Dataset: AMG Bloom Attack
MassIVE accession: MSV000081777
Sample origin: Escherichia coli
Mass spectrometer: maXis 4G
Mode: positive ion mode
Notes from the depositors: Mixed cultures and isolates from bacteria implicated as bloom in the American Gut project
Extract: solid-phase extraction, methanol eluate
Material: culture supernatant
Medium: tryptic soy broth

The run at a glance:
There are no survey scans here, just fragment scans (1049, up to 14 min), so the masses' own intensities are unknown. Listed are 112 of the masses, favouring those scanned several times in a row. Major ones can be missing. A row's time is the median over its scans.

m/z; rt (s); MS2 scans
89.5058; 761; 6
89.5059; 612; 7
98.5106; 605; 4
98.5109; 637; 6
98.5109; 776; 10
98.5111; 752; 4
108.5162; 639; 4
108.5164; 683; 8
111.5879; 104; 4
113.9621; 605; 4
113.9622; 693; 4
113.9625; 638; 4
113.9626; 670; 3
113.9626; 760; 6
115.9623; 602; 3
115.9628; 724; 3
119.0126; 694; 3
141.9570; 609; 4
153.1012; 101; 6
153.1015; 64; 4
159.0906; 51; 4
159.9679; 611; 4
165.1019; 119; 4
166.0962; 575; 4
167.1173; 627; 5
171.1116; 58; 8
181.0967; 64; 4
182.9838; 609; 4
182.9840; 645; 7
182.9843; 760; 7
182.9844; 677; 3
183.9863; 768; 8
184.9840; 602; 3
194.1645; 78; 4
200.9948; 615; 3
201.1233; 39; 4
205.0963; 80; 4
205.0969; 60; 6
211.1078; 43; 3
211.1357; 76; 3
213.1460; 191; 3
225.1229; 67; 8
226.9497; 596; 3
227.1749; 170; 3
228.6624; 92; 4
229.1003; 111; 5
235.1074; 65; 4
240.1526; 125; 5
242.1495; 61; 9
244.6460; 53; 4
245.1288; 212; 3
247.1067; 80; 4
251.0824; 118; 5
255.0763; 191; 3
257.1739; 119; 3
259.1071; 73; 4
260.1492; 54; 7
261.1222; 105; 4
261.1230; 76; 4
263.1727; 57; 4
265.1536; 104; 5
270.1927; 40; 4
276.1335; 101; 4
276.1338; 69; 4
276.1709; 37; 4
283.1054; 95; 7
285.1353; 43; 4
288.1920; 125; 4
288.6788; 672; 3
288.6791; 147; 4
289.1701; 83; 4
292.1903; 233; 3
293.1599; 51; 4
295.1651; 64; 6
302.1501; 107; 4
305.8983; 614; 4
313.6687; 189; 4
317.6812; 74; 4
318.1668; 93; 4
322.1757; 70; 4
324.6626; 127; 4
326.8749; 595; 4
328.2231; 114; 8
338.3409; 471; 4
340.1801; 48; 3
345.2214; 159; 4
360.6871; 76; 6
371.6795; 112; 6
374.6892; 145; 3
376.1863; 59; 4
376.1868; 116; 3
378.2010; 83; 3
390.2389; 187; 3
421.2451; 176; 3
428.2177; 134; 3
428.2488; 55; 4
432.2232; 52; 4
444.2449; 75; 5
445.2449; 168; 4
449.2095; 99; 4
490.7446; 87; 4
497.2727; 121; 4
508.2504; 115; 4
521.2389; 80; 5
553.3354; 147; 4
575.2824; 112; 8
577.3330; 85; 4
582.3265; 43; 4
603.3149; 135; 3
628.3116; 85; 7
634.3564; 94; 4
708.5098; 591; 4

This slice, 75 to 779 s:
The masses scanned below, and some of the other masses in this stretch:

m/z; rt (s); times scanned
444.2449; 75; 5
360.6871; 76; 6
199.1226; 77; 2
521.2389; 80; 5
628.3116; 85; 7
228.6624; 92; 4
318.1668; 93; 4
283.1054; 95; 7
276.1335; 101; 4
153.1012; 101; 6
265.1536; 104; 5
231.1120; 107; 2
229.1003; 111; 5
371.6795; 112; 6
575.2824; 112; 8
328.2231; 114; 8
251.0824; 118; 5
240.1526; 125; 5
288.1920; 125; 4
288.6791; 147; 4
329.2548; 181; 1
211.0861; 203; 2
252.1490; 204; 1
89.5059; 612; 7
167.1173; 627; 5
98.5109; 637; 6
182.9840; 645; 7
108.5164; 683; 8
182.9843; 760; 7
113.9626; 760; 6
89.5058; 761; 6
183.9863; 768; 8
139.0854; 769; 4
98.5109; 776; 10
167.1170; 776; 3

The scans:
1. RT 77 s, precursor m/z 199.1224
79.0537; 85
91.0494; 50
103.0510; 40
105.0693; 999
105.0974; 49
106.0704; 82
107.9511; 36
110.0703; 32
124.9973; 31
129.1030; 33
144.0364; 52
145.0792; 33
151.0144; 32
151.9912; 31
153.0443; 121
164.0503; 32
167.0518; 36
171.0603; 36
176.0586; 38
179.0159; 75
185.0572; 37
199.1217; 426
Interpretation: Ion formula C11H16N2Na+; adduct and structure open. Another ion of the same compound would help confirm this.
Peak formulas, by exact mass:
- m/z 105.0693 C8H9+ loss of C3H7N2Na
- m/z 79.0537 C6H7+

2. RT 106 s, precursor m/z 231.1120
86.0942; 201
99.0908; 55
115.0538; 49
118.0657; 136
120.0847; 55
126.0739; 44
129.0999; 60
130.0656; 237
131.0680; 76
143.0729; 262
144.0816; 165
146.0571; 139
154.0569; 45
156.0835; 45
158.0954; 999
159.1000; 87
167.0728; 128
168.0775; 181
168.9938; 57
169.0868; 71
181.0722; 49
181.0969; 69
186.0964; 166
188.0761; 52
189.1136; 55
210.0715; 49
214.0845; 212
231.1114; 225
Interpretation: Ion formula C13H15N2O2+; adduct and structure open.
Peak formulas, by exact mass:
- m/z 231.1114 precursor
- m/z 214.0845 C13H12NO2+ loss of NH3
- m/z 181.0969 C9H13N2O2+ loss of C4H2
- m/z 158.0954 C11H12N+ loss of C2H3NO2
- m/z 130.0656 C9H8N+
- m/z 118.0657 C8H8N+
- m/z 115.0538 C9H7+
- m/z 99.0908 C5H11N2+

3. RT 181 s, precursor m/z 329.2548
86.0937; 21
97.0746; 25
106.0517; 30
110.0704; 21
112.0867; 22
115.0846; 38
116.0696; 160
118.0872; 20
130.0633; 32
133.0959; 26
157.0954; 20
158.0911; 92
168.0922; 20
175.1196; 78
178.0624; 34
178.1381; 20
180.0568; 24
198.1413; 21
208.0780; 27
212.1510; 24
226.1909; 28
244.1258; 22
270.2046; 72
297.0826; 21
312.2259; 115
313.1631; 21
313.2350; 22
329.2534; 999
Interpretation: Likely formula C16H32N4O3 ([M+H]+, ion C16H33N4O3+).
Ranked candidates for C16H32N4O3 [M+H]+:
- C10:0 N-Acyl Arginine, CCCCCCCCCC(=O)NC(CCCNC(=N)N)C(=O)O (in silico) 0.19
- something else 0.81
Peak formulas, by exact mass:
- m/z 329.2534 precursor
- m/z 312.2259 C16H30N3O3+ loss of NH3
- m/z 270.2046 C15H28NO3+ loss of CH5N3
- m/z 158.0911 C6H12N3O2+
- m/z 157.0954 C7H13N2O2+
- m/z 133.0959 C5H13N2O2+
- m/z 130.0633 C9H8N+
- m/z 116.0696 C5H10NO2+
- m/z 115.0846 C5H11N2O+
- m/z 112.0867 C5H10N3+
- m/z 110.0704 C5H8N3+
- m/z 97.0746 C5H9N2+

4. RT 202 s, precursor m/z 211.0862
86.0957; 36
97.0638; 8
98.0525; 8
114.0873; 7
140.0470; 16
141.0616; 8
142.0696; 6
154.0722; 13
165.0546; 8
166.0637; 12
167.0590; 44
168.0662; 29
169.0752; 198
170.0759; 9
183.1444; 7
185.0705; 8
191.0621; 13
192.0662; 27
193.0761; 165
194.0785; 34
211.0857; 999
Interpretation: Level 3: C13H10N2O | [M+H]+ | 1-acetyl beta carboline or isomer | CC(=O)c1nccc2c1[nH]c1ccccc12.
Peak formulas, by exact mass:
- m/z 211.0857 precursor
- m/z 193.0761 C13H9N2+ loss of H2O
- m/z 185.0705 C11H9N2O+ loss of C2H2
- m/z 169.0752 C11H9N2+ loss of C2H2O
- m/z 167.0590 C11H7N2+ loss of C2H4O
- m/z 166.0637 C12H8N+ loss of CH3NO

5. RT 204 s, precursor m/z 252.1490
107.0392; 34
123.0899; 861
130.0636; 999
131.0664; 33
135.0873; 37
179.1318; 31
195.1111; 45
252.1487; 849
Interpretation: Likely formula C16H17N3 ([M+H]+, ion C16H18N3+).
Peak formulas, by exact mass:
- m/z 252.1487 precursor
- m/z 130.0636 C9H8N+
- m/z 123.0899 C7H11N2+

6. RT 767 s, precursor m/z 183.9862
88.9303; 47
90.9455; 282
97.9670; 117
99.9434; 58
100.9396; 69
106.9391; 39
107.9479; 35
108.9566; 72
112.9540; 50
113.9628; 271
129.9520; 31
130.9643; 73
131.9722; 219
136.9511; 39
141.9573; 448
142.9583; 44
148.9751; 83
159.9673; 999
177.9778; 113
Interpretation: Likely inorganic or metal-containing ion.

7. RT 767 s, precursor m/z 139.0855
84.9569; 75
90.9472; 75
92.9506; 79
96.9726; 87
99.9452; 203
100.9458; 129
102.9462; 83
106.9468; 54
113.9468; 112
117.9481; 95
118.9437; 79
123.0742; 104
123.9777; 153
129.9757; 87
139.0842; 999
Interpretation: Tentative composition C7H11N2O+. A better scan would help confirm this.

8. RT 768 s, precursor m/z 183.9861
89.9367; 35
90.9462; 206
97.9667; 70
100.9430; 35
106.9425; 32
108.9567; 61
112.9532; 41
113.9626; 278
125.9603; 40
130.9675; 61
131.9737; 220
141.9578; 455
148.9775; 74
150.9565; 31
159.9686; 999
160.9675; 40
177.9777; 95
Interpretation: Likely inorganic or metal-containing ion.

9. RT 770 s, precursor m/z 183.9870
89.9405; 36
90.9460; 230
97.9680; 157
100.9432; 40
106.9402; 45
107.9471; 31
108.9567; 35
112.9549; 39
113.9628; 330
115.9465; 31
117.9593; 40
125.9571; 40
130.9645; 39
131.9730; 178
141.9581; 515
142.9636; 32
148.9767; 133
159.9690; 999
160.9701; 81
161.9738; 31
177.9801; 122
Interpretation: Likely inorganic or metal-containing ion.

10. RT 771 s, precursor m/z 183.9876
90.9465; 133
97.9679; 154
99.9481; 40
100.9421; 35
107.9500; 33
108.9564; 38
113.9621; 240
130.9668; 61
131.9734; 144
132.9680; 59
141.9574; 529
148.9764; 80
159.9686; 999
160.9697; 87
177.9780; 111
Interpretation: Likely inorganic or metal-containing ion.

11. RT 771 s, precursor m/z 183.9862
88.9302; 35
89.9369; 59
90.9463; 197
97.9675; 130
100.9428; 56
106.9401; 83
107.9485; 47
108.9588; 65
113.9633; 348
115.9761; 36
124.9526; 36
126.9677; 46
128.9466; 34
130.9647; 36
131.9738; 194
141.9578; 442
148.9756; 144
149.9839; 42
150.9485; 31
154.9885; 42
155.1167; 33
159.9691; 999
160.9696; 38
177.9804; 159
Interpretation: Likely inorganic or metal-containing ion.

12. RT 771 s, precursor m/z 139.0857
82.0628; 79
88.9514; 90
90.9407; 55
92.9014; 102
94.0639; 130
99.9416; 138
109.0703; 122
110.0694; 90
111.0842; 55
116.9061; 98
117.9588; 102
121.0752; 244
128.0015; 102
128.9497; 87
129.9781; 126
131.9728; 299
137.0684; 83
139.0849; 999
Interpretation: Ion formula C7H11N2O+; adduct and structure open. A better scan would help confirm this.

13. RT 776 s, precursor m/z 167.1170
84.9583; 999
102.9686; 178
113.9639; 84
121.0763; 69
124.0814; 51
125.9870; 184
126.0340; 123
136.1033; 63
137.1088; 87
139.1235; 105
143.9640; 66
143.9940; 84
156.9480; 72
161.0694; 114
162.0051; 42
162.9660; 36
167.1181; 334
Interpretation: Tentative composition C9H15N2O+. A better scan would help confirm this. Some main peaks are unassigned, so the spectrum may be mixed.

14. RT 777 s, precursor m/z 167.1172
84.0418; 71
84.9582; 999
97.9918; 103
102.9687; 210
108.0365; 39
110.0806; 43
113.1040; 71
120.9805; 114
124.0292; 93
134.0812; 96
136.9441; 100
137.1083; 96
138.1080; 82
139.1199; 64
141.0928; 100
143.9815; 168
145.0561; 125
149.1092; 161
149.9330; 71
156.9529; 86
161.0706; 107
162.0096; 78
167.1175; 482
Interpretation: Tentative composition C9H15N2O+. A better scan would help confirm this. Some main peaks are unassigned, so the spectrum may be mixed.

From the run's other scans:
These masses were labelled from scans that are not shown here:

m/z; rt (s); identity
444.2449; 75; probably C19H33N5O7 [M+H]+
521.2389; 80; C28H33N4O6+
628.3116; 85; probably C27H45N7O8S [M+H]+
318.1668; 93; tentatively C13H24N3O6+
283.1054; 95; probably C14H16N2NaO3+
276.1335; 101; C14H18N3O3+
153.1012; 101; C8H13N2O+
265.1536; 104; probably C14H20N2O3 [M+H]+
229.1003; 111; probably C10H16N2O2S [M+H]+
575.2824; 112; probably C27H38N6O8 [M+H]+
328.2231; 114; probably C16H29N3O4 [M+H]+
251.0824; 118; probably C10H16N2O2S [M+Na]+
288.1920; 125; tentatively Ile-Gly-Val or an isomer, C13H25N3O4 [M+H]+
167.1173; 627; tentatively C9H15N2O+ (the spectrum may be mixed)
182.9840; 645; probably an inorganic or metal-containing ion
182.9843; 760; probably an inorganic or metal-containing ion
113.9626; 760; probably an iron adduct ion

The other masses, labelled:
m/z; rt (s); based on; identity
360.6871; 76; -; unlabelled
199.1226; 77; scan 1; probably C11H16N2Na+
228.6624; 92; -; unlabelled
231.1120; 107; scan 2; C13H15N2O2+
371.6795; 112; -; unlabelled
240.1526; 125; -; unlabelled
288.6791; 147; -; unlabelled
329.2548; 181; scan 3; probably C16H32N4O3 [M+H]+
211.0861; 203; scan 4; tentatively 1-acetyl beta carboline or an isomer, C13H10N2O [M+H]+
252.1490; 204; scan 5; probably C16H17N3 [M+H]+
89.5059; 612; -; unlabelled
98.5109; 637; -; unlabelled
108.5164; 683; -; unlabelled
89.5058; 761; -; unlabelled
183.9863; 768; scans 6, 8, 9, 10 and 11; probably an inorganic or metal-containing ion
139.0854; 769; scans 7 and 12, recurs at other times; tentatively C7H11N2O+ (perhaps background, or a peak's tail)
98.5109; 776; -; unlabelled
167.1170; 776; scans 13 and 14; tentatively C9H15N2O+ (the spectrum may be mixed)